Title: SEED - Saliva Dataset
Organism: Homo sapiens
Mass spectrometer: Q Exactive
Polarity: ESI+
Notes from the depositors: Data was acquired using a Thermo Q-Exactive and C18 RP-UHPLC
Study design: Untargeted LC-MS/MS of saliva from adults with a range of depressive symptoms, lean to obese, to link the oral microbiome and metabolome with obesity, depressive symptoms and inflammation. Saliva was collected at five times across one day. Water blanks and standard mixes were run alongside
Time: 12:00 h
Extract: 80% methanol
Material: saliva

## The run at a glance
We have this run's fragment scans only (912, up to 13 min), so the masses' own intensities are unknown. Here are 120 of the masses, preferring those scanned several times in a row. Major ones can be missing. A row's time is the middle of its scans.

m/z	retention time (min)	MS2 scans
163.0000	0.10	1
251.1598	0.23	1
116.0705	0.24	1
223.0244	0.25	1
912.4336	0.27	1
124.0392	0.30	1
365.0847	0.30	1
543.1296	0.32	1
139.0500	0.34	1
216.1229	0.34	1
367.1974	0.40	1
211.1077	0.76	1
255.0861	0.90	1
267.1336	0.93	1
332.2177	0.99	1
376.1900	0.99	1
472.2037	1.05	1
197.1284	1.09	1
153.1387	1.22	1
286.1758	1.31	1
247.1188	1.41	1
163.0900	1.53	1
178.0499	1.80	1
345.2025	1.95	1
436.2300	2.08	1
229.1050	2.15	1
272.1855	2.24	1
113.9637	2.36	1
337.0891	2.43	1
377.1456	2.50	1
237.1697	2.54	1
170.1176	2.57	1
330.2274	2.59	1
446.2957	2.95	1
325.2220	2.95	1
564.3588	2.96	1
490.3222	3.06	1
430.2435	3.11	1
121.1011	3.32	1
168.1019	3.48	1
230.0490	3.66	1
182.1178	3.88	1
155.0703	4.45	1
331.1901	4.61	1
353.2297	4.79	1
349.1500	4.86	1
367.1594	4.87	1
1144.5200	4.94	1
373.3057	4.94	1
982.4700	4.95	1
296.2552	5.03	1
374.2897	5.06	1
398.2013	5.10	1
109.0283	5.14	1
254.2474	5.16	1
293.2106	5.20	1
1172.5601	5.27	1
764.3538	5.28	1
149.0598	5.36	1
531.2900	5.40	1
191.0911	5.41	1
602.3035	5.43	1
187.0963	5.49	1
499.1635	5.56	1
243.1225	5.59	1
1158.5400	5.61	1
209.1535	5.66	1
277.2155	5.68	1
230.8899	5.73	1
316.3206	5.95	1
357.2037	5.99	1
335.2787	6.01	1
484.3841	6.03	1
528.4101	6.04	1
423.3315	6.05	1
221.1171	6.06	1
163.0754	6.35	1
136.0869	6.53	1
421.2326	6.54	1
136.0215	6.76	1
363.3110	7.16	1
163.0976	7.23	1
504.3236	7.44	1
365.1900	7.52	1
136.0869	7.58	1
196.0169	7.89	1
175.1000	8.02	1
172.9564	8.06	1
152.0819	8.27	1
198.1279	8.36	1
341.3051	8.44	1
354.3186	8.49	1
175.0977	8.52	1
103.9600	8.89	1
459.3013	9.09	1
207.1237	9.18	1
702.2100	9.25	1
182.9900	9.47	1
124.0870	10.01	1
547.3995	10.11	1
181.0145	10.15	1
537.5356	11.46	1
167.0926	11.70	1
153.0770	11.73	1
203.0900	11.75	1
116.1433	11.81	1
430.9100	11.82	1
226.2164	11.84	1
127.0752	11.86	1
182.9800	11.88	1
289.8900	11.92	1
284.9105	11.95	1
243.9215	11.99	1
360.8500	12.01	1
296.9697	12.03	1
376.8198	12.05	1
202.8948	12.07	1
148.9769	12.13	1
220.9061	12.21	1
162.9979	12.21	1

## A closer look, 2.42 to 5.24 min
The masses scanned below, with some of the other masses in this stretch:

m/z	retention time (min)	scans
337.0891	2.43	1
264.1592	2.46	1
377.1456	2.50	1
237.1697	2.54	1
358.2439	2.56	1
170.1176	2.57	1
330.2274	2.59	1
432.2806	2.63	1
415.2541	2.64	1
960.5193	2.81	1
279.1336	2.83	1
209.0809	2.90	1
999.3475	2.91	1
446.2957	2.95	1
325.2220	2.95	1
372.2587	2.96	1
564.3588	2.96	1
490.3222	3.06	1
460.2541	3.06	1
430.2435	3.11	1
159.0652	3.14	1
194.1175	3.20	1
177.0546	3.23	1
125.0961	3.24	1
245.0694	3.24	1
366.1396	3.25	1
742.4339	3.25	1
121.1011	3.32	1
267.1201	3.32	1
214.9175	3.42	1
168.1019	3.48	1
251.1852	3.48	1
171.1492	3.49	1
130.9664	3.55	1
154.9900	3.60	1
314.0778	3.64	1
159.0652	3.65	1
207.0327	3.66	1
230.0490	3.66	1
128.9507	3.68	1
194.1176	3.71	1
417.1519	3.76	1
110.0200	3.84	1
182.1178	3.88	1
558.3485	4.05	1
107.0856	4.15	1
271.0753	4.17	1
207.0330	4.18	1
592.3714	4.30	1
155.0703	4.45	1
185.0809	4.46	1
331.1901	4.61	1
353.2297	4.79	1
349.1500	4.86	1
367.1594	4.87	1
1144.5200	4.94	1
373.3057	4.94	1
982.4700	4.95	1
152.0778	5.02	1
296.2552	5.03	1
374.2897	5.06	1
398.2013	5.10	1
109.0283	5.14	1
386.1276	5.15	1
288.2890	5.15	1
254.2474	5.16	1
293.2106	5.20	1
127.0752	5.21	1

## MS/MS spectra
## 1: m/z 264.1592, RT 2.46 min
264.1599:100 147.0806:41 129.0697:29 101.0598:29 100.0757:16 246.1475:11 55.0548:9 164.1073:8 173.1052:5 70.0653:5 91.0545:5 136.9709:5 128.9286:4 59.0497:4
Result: Composition C15H22NO3+; not identified further. (p = 0.99)

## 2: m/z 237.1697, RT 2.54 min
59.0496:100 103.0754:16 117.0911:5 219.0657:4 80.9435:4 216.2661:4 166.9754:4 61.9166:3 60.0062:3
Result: Likely formula C11H24O5 ([M+H]+, ion C11H25O5+). (p = 0.98) Class: Organooxygen compounds.

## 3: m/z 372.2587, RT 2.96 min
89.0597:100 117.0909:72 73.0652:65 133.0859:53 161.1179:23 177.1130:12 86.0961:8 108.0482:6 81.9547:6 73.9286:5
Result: Likely CCOCCOCCOCCOCCOCCOCCOCCO (C16H34O8, [M+NH4]+). (p = 0.72). Class: Organooxygen compounds.
Candidates for C16H34O8 [M+NH4]+, with the chance of each: CCOCCOCCOCCOCCOCCOCCOCCO (0.72); not listed (0.28)

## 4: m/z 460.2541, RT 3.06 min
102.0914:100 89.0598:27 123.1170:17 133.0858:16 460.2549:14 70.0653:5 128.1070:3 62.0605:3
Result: Small ions: 133.0858 C6H13O3+, 123.1170 C9H15+, 102.0914 C5H12NO+, 89.0598 C4H9O2+, 70.0653 C4H8N+. Candidate ion formulas, none certain: C22H38NO9+ 0.85. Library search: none.

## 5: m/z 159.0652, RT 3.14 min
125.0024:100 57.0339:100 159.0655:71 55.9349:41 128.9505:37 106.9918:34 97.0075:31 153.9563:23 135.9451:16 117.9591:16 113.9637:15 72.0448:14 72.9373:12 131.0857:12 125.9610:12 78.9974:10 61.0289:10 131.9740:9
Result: Ion formula probably C7H11O4+. A better scan would help confirm this.

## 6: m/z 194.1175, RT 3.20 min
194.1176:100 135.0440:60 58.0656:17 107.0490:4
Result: Neutral losses: C3H9N to 135.0440. [M]+ of C11H16NO2; best candidate, uncertain: (4-carboxyphenyl)methyl-trimethylazanium, C[N+](C)(C)Cc1ccc(C(=O)O)cc1. (p = 0.58).
Candidates for C11H16NO2 [M]+, with the chance of each: (4-carboxyphenyl)methyl-trimethylazanium, C[N+](C)(C)Cc1ccc(C(=O)O)cc1 (0.58); (3-carboxyphenyl)methyl-trimethylazanium, C[N+](C)(C)Cc1cccc(C(=O)O)c1 (0.06); not listed (0.36)

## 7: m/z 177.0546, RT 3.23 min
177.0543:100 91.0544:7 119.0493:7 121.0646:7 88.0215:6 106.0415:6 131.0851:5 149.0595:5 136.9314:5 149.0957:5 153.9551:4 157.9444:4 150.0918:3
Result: Neutral losses: CO to 149.0595, C3H2O3 to 91.0544. Likely formula C10H8O3 ([M+H]+, ion C10H9O3+).

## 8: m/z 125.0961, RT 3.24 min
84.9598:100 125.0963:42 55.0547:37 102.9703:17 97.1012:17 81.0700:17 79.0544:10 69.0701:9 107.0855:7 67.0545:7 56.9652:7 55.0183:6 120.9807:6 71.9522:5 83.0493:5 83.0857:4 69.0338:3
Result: Neutral losses: CO to 97.1012. Likely formula C8H12O ([M+H]+, ion C8H13O+).

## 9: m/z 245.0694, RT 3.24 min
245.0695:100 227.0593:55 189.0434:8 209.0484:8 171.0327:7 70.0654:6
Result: Likely metal adduct ion. (p = 0.92)

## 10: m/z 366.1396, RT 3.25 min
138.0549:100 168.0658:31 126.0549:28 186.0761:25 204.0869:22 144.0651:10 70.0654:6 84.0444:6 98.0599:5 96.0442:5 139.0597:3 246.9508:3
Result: Neutral losses: C6H10O5 to 204.0869, C6H12O6 to 186.0761. [M+H-H2O]+ of C14H25NO11; a weak lead is Gal.beta.1-4GlcNAc, CC(=O)NC1C(O)OC(CO)C(OC2OC(CO)C(O)C(O)C2O)C1O or something close to it. (p = 0.65) Class: Organooxygen compounds.

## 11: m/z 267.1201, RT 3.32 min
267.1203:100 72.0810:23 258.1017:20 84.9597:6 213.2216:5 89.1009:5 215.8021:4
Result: Composition C12H20NaO5+; not identified further. This ion alone may not settle the call.

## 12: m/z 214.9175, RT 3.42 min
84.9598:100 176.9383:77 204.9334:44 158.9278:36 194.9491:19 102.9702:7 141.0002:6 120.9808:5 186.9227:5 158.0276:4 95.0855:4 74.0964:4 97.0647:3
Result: Likely inorganic or metal-containing ion. (p = 0.80)

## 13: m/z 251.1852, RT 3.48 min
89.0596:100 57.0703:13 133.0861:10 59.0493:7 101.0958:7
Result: Likely Tetraethyleneglycol monobutyl ether, CCCCOCCOCCOCCOCCO (C12H26O5, [M+H]+). (p = 0.81). Class: Organooxygen compounds.
Candidates for C12H26O5 [M+H]+, with the chance of each: Tetraethyleneglycol monobutyl ether, CCCCOCCOCCOCCOCCO (0.81); not listed (0.19)

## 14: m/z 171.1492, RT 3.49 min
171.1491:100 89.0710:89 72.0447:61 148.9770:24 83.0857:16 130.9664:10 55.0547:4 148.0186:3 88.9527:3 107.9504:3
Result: Likely formula C9H18N2O ([M+H]+, ion C9H19N2O+). (p = 0.89).
Candidates for C9H18N2O [M+H]+, with the chance of each: 3-Cyclohexyl-1,1-dimethylurea, CN(C)C(=O)NC1CCCCC1 (0.14); not listed (0.86)

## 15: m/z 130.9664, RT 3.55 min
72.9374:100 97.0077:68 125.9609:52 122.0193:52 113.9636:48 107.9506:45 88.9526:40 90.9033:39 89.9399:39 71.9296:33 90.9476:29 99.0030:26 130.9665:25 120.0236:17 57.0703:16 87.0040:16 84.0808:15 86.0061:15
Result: Likely iron adduct ion: FeC2H5NO2+. (p = 0.97)

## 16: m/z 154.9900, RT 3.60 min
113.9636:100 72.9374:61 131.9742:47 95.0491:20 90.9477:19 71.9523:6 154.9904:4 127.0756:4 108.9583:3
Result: Likely inorganic or metal-containing ion. (p = 0.80)

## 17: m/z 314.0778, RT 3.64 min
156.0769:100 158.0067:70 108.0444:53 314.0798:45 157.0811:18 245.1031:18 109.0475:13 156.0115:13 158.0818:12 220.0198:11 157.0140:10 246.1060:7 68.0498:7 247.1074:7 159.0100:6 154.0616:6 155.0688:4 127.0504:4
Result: Small ions: 156.0769 C6H10N3O2+, 108.0444 C6H6NO+, 68.0498 C4H6N+. No formula scored well. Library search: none.

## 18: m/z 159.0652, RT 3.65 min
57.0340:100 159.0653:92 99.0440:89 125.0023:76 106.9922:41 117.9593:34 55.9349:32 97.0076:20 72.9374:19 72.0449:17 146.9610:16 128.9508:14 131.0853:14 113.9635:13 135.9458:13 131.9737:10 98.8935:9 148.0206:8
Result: Neutral losses: C2H4O2 to 99.0440. Ion formula probably C7H11O4+.

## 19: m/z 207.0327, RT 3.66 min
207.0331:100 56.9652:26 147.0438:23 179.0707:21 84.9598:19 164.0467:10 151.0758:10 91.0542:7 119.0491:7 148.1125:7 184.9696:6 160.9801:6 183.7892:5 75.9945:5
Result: Likely calcium adduct ion: CaC9H11O3+. (p = 0.61)

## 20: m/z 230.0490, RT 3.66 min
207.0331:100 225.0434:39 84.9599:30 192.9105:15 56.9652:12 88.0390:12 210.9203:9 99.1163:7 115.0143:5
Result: Likely siloxane background ion. (p = 0.95)

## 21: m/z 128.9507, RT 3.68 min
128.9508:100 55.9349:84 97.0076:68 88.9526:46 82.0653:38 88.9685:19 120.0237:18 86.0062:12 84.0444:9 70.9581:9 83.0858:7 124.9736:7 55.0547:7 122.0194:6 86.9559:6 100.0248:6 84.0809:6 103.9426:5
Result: Likely inorganic or metal-containing ion. (p = 0.80)

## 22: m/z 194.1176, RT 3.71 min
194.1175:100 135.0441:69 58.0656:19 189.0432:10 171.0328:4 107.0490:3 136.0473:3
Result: Neutral losses: C3H9N to 135.0441. [M]+ of C11H16NO2; best candidate, uncertain: (4-carboxyphenyl)methyl-trimethylazanium, C[N+](C)(C)Cc1ccc(C(=O)O)cc1. (p = 0.56).
Candidates for C11H16NO2 [M]+, with the chance of each: (4-carboxyphenyl)methyl-trimethylazanium, C[N+](C)(C)Cc1ccc(C(=O)O)cc1 (0.56); (3-carboxyphenyl)methyl-trimethylazanium, C[N+](C)(C)Cc1cccc(C(=O)O)c1 (0.06); not listed (0.38)

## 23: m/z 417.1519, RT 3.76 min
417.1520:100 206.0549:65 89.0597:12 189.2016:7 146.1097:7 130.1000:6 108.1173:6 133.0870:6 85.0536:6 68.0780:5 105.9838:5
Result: Ion formula probably C20H26NaO8+. (p = 0.80).
Candidates for C20H26O8 [M+Na]+, with the chance of each: COc1ccc(COc2cc(OC)c(OC)c(OC)c2)cc1OCC(O)CO (0.12); not listed (0.88)

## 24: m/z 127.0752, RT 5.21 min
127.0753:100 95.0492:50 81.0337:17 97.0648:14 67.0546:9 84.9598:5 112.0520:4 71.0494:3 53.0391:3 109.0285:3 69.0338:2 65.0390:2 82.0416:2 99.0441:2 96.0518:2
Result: Neutral losses: CH2O to 97.0648, CH4O to 95.0492, C2H6O to 81.0337, C2H4O2 to 67.0546. Likely formula C7H10O2 ([M+H]+, ion C7H11O2+). (p = 0.75)

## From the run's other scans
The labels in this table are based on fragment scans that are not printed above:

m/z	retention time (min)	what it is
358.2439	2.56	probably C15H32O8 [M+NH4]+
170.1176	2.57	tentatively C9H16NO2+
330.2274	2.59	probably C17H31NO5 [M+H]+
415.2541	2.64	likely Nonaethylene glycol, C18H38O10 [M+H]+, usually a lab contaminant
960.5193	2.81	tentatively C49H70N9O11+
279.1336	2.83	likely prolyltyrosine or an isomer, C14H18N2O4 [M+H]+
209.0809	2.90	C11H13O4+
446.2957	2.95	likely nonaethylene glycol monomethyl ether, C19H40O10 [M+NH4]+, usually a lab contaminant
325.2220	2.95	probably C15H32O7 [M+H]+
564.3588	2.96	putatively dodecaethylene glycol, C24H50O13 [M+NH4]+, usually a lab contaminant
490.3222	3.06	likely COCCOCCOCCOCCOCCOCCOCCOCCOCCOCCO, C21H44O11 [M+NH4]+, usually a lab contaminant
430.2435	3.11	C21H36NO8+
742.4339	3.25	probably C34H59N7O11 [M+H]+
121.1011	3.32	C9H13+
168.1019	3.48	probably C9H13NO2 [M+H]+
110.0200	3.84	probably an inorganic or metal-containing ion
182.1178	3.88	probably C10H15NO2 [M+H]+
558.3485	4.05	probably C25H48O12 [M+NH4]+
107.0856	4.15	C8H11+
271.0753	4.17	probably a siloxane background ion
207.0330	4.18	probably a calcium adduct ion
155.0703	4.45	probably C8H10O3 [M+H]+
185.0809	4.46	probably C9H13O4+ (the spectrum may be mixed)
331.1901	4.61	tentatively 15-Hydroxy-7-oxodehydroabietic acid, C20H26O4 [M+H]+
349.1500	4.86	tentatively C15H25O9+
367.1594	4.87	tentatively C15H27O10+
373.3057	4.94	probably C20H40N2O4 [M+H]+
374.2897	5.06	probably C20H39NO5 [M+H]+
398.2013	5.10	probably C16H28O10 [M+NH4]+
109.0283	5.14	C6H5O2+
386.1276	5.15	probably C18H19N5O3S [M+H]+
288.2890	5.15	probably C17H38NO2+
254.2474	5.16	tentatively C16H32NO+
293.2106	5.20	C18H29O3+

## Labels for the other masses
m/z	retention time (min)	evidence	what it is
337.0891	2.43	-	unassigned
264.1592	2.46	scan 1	C15H22NO3+
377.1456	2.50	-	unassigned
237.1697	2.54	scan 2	probably C11H24O5 [M+H]+
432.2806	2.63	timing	probably [M+NH4]+ of the molecule that gives 415.2541 (likely Nonaethylene glycol), usually a lab contaminant
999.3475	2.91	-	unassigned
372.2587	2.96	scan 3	likely CCOCCOCCOCCOCCOCCOCCOCCO, C16H34O8 [M+NH4]+, usually a lab contaminant
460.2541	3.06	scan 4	unassigned
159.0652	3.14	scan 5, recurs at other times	tentatively C7H11O4+ (perhaps background, or a peak's tail)
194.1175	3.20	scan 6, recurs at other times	tentatively (4-carboxyphenyl)methyl-trimethylazanium, C11H16NO2 [M]+, usually a lab contaminant (perhaps background, or a peak's tail)
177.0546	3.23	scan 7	probably C10H8O3 [M+H]+
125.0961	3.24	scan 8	probably C8H12O [M+H]+
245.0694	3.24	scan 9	probably a metal adduct ion
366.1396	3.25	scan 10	tentatively Gal.beta.1-4GlcNAc or an isomer, C14H25NO11 [M+H-H2O]+
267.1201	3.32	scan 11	probably C12H20NaO5+
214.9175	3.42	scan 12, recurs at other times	probably an inorganic or metal-containing ion (perhaps background, or a peak's tail)
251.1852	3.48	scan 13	likely Tetraethyleneglycol monobutyl ether, C12H26O5 [M+H]+, usually a lab contaminant
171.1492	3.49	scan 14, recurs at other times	probably C9H18N2O [M+H]+ (perhaps background, or a peak's tail)
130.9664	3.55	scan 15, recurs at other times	probably an iron adduct ion (perhaps background, or a peak's tail)
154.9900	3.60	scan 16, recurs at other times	probably an inorganic or metal-containing ion (perhaps background, or a peak's tail)
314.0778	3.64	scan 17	unassigned
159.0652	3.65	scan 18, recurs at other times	tentatively C7H11O4+ (perhaps background, or a peak's tail)
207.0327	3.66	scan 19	probably a calcium adduct ion
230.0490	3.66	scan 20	probably a siloxane background ion
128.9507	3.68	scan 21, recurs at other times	probably an inorganic or metal-containing ion (perhaps background, or a peak's tail)
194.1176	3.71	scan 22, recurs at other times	tentatively (4-carboxyphenyl)methyl-trimethylazanium, C11H16NO2 [M]+, usually a lab contaminant (perhaps background, or a peak's tail)
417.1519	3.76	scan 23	tentatively C20H26NaO8+
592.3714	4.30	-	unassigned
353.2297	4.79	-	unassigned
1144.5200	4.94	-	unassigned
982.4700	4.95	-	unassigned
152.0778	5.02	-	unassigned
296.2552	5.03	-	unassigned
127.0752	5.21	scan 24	probably C7H10O2 [M+H]+

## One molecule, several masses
- At 2.64 min, 2 masses probably come from one molecule, likely Nonaethylene glycol (C18H38O10), usually a lab contaminant: 415.2541 [M+H]+ and 432.2806 [M+NH4]+.